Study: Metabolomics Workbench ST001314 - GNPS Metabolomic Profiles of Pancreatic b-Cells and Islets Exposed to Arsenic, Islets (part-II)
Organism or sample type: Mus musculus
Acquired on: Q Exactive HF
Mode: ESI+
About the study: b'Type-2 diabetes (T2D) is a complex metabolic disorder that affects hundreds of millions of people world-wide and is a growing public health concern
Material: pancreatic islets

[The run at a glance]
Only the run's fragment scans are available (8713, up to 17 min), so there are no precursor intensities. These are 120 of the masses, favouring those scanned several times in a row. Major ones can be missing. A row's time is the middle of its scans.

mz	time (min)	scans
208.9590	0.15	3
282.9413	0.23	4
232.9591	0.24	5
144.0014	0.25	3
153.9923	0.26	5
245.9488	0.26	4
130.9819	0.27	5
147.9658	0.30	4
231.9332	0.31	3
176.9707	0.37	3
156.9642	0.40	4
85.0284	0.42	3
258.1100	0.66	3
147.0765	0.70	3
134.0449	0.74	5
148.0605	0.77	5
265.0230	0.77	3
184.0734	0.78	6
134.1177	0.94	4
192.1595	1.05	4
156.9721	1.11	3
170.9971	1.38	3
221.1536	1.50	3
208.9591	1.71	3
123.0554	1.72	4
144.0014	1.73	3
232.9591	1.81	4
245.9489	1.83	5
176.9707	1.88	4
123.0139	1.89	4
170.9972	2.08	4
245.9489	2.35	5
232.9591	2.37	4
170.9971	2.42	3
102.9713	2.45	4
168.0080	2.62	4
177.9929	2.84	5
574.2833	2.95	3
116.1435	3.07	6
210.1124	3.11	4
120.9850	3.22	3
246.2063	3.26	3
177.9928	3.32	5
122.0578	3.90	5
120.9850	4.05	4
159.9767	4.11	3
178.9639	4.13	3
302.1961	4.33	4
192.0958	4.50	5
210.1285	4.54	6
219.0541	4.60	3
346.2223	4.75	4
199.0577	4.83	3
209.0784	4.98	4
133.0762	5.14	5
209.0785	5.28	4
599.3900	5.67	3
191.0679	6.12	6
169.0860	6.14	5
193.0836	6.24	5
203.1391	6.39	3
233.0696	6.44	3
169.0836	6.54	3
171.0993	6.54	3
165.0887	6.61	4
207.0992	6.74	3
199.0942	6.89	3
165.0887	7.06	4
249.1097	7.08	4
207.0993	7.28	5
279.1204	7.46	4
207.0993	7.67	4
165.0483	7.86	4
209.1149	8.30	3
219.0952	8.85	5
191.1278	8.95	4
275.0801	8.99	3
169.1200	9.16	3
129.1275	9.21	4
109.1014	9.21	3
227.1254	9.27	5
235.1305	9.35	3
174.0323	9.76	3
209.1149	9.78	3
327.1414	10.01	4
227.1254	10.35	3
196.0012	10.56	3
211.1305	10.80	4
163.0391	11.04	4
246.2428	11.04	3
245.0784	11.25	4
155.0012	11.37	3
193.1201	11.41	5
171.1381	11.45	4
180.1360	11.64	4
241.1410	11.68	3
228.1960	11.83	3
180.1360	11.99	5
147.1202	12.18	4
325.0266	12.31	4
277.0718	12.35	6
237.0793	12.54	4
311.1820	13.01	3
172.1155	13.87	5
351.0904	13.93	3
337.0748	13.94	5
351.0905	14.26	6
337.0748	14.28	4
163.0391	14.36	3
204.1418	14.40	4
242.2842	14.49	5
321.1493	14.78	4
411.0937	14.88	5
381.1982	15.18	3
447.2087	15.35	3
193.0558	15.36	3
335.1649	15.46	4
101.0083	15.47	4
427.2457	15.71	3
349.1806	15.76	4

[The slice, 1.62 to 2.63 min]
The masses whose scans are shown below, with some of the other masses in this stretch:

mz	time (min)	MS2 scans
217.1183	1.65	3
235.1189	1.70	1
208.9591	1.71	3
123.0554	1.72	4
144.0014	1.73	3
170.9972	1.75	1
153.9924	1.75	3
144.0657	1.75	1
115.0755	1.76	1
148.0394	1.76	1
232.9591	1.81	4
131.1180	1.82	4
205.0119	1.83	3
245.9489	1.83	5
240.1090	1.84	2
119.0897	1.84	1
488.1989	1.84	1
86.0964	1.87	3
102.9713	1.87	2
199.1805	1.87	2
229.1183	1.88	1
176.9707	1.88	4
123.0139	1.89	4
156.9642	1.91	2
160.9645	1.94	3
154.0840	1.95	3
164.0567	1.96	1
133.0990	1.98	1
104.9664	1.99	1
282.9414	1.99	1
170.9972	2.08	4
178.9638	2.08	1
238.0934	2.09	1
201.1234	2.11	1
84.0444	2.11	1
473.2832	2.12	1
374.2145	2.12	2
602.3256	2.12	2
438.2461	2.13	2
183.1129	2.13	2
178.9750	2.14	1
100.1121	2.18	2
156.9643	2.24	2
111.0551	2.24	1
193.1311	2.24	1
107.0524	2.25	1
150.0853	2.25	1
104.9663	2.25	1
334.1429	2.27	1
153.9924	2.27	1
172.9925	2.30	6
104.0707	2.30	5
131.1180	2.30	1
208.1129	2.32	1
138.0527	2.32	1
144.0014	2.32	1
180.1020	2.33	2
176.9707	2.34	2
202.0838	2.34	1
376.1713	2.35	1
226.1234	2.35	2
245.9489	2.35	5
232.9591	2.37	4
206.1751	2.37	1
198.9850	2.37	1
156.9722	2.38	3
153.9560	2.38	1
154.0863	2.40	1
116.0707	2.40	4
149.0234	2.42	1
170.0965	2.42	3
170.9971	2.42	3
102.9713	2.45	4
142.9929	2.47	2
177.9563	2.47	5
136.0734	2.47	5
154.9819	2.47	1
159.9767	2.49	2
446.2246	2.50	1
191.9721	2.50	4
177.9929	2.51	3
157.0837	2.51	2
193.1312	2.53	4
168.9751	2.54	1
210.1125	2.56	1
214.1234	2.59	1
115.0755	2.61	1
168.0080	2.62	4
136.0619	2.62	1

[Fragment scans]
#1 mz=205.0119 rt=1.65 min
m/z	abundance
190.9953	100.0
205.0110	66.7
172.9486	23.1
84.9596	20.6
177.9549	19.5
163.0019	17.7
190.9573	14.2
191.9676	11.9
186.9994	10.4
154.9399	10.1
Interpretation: Likely inorganic or metal-containing ion. (p = 0.80)

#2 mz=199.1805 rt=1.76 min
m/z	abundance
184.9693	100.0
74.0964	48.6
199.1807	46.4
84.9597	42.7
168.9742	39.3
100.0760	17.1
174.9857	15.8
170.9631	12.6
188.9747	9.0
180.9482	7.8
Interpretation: Ion C11H23N2O+, likely [M+H]+ of C11H22N2O; structure open. Some main peaks are unassigned, so the spectrum may be mixed.

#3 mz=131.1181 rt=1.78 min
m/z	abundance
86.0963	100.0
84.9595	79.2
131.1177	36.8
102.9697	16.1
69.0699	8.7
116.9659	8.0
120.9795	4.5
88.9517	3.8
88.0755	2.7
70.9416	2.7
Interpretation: Likely inorganic or metal-containing ion. (p = 0.80)

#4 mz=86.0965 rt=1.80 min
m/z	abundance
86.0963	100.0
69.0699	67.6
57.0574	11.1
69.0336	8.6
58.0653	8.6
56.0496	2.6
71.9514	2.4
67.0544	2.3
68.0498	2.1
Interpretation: Composition C5H12N+; not identified further. (p = 1.00).
Fragment ions:
  86.0963 precursor
  69.0699 C5H9+ (loss of NH3)
  58.0653 C3H8N+ (loss of C2H4)

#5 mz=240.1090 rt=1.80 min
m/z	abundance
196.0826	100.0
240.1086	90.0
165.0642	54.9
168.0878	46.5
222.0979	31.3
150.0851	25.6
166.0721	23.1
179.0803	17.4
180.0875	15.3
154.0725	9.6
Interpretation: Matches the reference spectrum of Dihydrobiopterin. Formula C9H13N5O3, ion [M+H]+, structure C(O)(C1=Nc2c([nH]c(N)nc2=O)NC1)C(C)O.
Fragment ions:
  240.1086 precursor
  222.0979 C9H12N5O2+ (loss of H2O)
  196.0826 C7H10N5O2+ (loss of C2H4O)
  180.0875 C7H10N5O+ (loss of C2H4O2)
  179.0803 C7H9N5O+•
  168.0878 C6H10N5O+ (loss of C3H4O2)
  166.0721 C6H8N5O+ (*C1=Nc2c([nH]c(N)nc2=O)NC1)
  165.0642 C6H7N5O+•
  154.0725 C5H8N5O+ (loss of C4H6O2)

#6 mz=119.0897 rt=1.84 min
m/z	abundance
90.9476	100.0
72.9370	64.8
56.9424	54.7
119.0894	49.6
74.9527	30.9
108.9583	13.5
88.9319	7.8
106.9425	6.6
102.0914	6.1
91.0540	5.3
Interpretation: Unknown.

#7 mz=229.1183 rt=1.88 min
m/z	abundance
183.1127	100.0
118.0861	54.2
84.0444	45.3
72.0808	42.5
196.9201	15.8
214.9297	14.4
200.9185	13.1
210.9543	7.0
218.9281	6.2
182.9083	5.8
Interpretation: Ion C10H17N2O4+, likely [M+H]+ of C10H16N2O4; structure open. (p = 0.92).
Chance of each structure:
  Pyroglutamylvaline, CC(C)C(NC(=O)C1CCC(=O)N1)C(=O)O as [M+H]+: 18%
  H-glu-val-oh, CC(C)C(NC(=O)C(N)CCC(=O)O)C(=O)O as [M+H-H2O]+: 5%
  other: 77%
Fragment ions:
  183.1127 C9H15N2O2+ (loss of CH2O2)
  118.0861 C5H12NO2+
  84.0444 C4H6NO+
  72.0808 C4H10N+

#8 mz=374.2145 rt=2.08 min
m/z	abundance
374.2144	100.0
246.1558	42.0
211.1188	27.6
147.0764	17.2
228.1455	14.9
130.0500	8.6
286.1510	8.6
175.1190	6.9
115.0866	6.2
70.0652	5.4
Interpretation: Ion C14H28N7O5+, likely [M+H]+ of C14H27N7O5; structure open. (p = 1.00). Likely class: Polypeptides.
Chance of each structure for C14H27N7O5 [M+H]+:
  Ala-Arg-Gln, CC(N)C(=O)NC(CCCN=C(N)N)C(=O)NC(CCC(N)=O)C(=O)O: 43%
  other: 57%
Fragment ions:
  374.2144 precursor
  286.1510 C11H20N5O4+ (loss of C3H8N2O)
  246.1558 C9H20N5O3+
  228.1455 C9H18N5O2+
  211.1188 C9H15N4O2+
  175.1190 C6H15N4O2+
  147.0764 C5H11N2O3+
  130.0500 C5H8NO3+
  115.0866 C5H11N2O+
  70.0652 C4H8N+

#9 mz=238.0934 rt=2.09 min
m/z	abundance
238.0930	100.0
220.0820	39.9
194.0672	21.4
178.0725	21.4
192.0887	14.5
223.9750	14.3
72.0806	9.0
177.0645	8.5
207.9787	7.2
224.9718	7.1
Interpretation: Ion C9H12N5O3+, likely [M+H]+ of C9H11N5O3; structure open. (p = 0.99). Likely class: Pteridines and derivatives.
Chance of each structure for C9H11N5O3 [M+H]+:
  7-[(1R,2S)-1,2-dihydroxypropyl]-2-imino-4aH-pteridin-4-one, CC(O)C(O)C1=NC2=NC(=N)NC(=O)C2N=C1: 21%
  Biopterin, CC(O)C(O)c1cnc2[nH]c(=N)nc(O)c2n1: 21%
  other: 58%
Fragment ions:
  238.0930 precursor
  220.0820 C9H10N5O2+ (loss of H2O)
  194.0672 C7H8N5O2+ (loss of C2H4O)
  192.0887 C8H10N5O+ (loss of CH2O2)
  178.0725 C7H8N5O+ (loss of C2H4O2)
  177.0645 C7H7N5O+•

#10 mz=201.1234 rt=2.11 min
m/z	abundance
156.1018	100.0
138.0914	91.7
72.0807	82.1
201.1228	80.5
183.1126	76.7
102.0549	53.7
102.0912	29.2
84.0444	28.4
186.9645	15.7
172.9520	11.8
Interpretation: Composition C9H17N2O3+; not identified further. (p = 0.99).
Fragment ions:
  201.1228 precursor
  183.1126 C9H15N2O2+ (loss of H2O)
  156.1018 C8H14NO2+ (loss of CH3NO)
  138.0914 C8H12NO+ (loss of CH5NO2)
  102.0912 C5H12NO+ (loss of C4H5NO2)
  102.0549 C4H8NO2+ (loss of C5H9NO)
  84.0444 C4H6NO+
  72.0807 C4H10N+

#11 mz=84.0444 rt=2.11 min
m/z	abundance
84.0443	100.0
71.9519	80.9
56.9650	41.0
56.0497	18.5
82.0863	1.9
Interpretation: Composition C4H6NO+; not identified further. Possibly formed in the source.

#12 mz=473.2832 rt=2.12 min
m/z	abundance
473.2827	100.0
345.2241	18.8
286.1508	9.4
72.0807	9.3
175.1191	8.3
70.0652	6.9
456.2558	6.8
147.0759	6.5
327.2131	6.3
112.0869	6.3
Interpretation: Ion C19H37N8O6+, likely [M+H]+ of C19H36N8O6; structure open. (p = 0.99). Likely class: Polypeptides.
Chance of each structure for C19H36N8O6 [M+H]+:
  CC(NC(=O)C(N)C(C)C)C(=O)NC(CCCNC(=N)N)C(=O)NC(CCC(N)=O)C(=O)O (in silico): 11%
  other: 89%
Fragment ions:
  473.2827 precursor
  456.2558 C19H34N7O6+ (loss of NH3)
  345.2241 C14H29N6O4+
  327.2131 C14H27N6O3+
  286.1508 C11H20N5O4+
  175.1191 C6H15N4O2+
  147.0759 C5H11N2O3+
  112.0869 C5H10N3+
  72.0807 C4H10N+
  70.0652 C4H8N+

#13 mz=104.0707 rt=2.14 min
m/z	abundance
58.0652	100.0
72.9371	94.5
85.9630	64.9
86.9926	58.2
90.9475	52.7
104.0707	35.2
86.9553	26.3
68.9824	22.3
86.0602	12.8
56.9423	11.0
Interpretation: Ion C4H10NO2+, likely [M+H]+ of C4H9NO2; structure open. Some main peaks are unassigned, so the spectrum may be mixed.

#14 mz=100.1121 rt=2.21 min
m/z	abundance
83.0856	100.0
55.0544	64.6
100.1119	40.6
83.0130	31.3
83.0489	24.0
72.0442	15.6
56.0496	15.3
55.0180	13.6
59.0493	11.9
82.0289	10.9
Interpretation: [M+H]+ of C6H13N; best candidate, uncertain: Cyclohexylamine, NC1CCCCC1. This spectrum alone may not be enough to confirm it. (p = 0.55).
Chance of each structure for C6H13N [M+H]+:
  Cyclohexylamine, NC1CCCCC1: 55%
  other: 45%
Fragment ions:
  100.1119 precursor
  83.0856 C6H11+ (loss of NH3)
  56.0496 C3H6N+ (loss of C3H8)
  55.0544 C4H7+ (loss of C2H7N)

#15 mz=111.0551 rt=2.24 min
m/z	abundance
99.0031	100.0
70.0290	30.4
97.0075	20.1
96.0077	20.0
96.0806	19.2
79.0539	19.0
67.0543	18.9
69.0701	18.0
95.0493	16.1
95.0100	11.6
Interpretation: No confident match or formula.

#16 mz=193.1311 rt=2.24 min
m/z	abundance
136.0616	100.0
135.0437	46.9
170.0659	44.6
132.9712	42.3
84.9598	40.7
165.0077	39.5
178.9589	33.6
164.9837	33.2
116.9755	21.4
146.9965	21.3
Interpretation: No annotation.

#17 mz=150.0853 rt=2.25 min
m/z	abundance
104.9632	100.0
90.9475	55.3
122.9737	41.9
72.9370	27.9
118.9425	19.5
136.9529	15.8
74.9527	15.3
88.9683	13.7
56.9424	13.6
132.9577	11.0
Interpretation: Likely inorganic or metal-containing ion. (p = 0.80)

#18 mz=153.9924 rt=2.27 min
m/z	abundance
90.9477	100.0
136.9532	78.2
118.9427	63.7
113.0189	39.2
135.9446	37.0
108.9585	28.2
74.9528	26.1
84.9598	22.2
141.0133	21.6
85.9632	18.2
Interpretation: Likely inorganic or metal-containing ion. (p = 0.80)

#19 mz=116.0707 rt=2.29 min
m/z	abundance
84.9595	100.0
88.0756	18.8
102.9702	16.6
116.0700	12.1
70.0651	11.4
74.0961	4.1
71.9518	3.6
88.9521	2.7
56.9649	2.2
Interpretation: Ion C5H10NO2+, likely [M+H]+ of C5H9NO2; structure open. Some main peaks are unassigned, so the spectrum may be mixed.

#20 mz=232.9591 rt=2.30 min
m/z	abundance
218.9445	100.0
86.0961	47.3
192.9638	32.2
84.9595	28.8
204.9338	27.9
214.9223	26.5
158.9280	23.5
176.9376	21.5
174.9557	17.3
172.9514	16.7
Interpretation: Likely inorganic or metal-containing ion. (p = 0.80)

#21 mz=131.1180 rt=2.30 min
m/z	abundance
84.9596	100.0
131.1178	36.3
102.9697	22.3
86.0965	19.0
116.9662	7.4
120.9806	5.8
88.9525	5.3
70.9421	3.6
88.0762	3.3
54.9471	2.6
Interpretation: Likely inorganic or metal-containing ion. (p = 0.80)

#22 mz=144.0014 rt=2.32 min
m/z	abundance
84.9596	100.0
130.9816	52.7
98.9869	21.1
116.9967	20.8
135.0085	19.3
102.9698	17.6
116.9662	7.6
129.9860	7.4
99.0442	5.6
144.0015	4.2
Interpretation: Likely inorganic or metal-containing ion. (p = 0.80)

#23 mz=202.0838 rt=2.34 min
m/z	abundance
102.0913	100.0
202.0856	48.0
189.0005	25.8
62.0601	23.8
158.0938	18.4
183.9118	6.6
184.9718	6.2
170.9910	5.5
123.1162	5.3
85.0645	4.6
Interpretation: Ion C10H13NNaO2+, likely [M+Na]+ of C10H13NO2; structure open.

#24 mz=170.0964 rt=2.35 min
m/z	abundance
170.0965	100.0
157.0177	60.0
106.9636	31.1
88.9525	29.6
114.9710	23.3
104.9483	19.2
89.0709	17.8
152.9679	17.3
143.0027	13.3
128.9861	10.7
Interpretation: Best ion formula, uncertain: C12H12N+. Some main peaks are unassigned, so the spectrum may be mixed.

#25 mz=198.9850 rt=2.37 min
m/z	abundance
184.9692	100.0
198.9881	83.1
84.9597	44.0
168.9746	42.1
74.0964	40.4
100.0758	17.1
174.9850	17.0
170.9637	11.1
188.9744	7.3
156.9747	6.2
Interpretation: Likely inorganic or metal-containing ion. (p = 0.80)

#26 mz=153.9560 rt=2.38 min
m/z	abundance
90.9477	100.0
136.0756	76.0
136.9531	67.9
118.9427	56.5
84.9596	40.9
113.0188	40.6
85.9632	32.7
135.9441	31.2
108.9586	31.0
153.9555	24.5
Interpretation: Likely inorganic or metal-containing ion. (p = 0.80)

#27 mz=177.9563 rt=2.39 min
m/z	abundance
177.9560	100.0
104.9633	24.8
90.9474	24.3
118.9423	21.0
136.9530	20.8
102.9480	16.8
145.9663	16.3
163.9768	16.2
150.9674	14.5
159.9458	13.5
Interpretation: Likely inorganic or metal-containing ion. (p = 0.80)

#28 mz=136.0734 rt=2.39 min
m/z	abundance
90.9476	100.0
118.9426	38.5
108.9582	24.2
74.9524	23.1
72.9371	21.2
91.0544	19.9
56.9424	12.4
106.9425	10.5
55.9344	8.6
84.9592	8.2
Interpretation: Likely inorganic or metal-containing ion. (p = 0.80)

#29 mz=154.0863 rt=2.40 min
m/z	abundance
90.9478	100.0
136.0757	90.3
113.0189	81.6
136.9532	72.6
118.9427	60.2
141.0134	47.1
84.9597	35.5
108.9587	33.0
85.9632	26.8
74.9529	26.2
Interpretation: Ion C8H12NO2+, likely [M+H]+ of C8H11NO2; structure open. Some main peaks are unassigned, so the spectrum may be mixed.

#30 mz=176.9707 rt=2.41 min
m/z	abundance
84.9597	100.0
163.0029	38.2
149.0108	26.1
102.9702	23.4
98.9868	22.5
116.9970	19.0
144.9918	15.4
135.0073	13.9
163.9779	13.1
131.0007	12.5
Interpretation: Likely inorganic or metal-containing ion. (p = 0.80)

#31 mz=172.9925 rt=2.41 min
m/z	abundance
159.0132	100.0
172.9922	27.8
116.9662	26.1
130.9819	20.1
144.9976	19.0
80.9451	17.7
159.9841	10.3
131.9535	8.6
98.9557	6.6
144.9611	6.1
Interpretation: Likely inorganic or metal-containing ion. (p = 0.80)

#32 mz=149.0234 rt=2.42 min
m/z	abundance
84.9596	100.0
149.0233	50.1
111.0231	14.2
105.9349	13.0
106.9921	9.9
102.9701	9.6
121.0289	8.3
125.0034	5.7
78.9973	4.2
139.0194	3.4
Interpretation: Likely inorganic or metal-containing ion. (p = 0.80)

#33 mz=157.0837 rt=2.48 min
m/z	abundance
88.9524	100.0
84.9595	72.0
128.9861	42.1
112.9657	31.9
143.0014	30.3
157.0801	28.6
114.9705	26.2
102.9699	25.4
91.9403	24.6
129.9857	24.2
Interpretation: Unknown.

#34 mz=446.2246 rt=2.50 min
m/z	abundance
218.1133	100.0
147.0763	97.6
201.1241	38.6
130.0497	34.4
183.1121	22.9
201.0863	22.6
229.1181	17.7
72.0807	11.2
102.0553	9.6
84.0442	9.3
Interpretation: Ion C18H32N5O8+, likely [M+H]+ of C18H31N5O8; structure open. (p = 1.00). Likely class: Carboxylic acids and derivatives.
Chance of each structure for C18H31N5O8 [M+H]+:
  CC(NC(=O)C(NC(=O)C(N)CCC(=O)O)C(C)C)C(=O)NC(CCC(N)=O)C(=O)O (in silico): 10%
  other: 90%
Fragment ions:
  229.1181 C10H17N2O4+
  218.1133 C8H16N3O4+
  201.1241 C9H17N2O3+
  201.0863 C8H13N2O4+
  183.1121 C9H15N2O2+
  147.0763 C5H11N2O3+
  130.0497 C5H8NO3+
  102.0553 C4H8NO2+
  84.0442 C4H6NO+
  72.0807 C4H10N+

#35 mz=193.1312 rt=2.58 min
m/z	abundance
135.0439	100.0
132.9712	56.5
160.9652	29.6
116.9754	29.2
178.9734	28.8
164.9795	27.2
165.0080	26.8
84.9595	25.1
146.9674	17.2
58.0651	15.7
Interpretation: Unassigned.

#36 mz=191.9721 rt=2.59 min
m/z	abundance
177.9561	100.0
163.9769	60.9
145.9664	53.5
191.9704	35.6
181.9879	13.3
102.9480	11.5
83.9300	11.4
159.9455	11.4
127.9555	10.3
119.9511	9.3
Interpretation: Likely inorganic or metal-containing ion. (p = 0.80)

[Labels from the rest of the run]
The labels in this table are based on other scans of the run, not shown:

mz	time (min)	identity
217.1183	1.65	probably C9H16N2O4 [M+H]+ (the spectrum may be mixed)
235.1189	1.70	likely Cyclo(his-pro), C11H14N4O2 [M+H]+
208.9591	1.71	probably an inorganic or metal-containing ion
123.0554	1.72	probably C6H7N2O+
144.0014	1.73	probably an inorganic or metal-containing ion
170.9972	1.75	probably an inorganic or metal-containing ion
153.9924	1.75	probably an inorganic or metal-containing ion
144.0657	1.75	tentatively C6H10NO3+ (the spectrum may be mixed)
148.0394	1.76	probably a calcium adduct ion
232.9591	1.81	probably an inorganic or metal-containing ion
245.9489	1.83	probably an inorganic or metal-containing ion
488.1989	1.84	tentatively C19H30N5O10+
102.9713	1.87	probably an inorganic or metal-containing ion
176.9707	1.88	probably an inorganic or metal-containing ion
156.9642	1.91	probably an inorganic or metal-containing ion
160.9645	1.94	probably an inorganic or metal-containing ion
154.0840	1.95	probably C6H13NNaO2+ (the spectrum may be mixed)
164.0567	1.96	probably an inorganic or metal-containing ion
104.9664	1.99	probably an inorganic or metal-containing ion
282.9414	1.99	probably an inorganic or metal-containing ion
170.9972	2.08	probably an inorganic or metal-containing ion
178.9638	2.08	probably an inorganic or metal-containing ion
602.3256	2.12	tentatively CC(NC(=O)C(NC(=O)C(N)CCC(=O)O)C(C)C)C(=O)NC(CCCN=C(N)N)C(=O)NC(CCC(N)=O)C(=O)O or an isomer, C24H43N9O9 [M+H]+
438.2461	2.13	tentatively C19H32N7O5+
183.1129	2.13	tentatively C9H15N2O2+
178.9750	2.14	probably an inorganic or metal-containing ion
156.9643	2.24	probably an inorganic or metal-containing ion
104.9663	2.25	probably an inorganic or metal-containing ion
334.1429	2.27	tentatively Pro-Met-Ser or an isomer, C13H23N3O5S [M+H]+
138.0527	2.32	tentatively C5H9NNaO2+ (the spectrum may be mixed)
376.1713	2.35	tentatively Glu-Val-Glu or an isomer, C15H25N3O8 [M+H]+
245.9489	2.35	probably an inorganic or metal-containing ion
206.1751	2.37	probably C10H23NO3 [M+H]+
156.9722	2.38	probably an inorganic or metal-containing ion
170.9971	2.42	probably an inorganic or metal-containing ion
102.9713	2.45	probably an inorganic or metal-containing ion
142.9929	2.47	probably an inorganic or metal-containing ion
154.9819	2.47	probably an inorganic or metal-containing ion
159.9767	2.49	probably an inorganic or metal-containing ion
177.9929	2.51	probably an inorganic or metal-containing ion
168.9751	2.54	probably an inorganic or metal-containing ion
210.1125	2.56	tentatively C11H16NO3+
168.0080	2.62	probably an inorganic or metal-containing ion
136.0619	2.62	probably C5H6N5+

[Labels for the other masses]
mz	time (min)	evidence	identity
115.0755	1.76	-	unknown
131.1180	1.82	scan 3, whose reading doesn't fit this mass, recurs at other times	unknown (perhaps background, or a peak's tail)
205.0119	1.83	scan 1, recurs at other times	probably an inorganic or metal-containing ion (perhaps background, or a peak's tail)
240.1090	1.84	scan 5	putatively Dihydrobiopterin, C9H13N5O3 [M+H]+
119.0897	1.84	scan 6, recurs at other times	unknown (perhaps background, or a peak's tail)
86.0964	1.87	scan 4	C5H12N+
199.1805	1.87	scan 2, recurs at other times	probably C11H22N2O [M+H]+ (the spectrum may be mixed) (perhaps background, or a peak's tail)
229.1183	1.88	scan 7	probably C10H16N2O4 [M+H]+
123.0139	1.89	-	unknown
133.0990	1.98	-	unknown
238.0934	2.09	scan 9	probably C9H11N5O3 [M+H]+
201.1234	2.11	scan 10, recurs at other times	C9H17N2O3+ (perhaps background, or a peak's tail)
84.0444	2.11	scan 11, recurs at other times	probably C4H6NO+ (perhaps background, or a peak's tail)
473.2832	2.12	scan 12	probably C19H36N8O6 [M+H]+
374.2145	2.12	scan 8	probably C14H27N7O5 [M+H]+
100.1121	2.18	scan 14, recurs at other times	tentatively Cyclohexylamine, C6H13N [M+H]+, usually a lab contaminant (perhaps background, or a peak's tail)
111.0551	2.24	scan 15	unknown
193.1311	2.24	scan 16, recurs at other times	unknown (perhaps background, or a peak's tail)
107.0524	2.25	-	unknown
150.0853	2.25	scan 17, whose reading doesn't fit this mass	unknown
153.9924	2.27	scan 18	probably an inorganic or metal-containing ion
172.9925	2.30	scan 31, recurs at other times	probably an inorganic or metal-containing ion (perhaps background, or a peak's tail)
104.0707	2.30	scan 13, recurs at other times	probably C4H9NO2 [M+H]+ (the spectrum may be mixed) (perhaps background, or a peak's tail)
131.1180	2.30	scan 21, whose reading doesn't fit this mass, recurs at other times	unknown (perhaps background, or a peak's tail)
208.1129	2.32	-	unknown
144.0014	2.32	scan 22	probably an inorganic or metal-containing ion
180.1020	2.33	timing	probably [M+H]+ of the molecule that gives 202.0838 (C10H13NO2)
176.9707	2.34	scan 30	probably an inorganic or metal-containing ion
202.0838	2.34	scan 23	probably C10H13NO2 [M+Na]+
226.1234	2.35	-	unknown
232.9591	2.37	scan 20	probably an inorganic or metal-containing ion
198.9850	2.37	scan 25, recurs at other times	probably an inorganic or metal-containing ion (perhaps background, or a peak's tail)
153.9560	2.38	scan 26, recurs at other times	probably an inorganic or metal-containing ion (perhaps background, or a peak's tail)
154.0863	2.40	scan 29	probably C8H11NO2 [M+H]+ (the spectrum may be mixed)
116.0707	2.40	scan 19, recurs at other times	probably C5H9NO2 [M+H]+ (the spectrum may be mixed) (perhaps background, or a peak's tail)
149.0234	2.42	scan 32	probably an inorganic or metal-containing ion
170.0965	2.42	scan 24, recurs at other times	tentatively C12H12N+ (the spectrum may be mixed) (perhaps background, or a peak's tail)
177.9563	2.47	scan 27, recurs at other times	probably an inorganic or metal-containing ion (perhaps background, or a peak's tail)
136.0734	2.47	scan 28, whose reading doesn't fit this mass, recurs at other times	unknown (perhaps background, or a peak's tail)
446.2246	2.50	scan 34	probably C18H31N5O8 [M+H]+
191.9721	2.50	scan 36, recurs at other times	probably an inorganic or metal-containing ion (perhaps background, or a peak's tail)
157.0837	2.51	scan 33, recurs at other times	unknown (perhaps background, or a peak's tail)
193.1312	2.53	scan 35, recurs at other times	unknown (perhaps background, or a peak's tail)
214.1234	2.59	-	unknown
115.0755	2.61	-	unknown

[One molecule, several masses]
- At 2.34 min, 2 masses probably come from one molecule, C10H13NO2: 202.0838 [M+Na]+ and 180.1020 [M+H]+.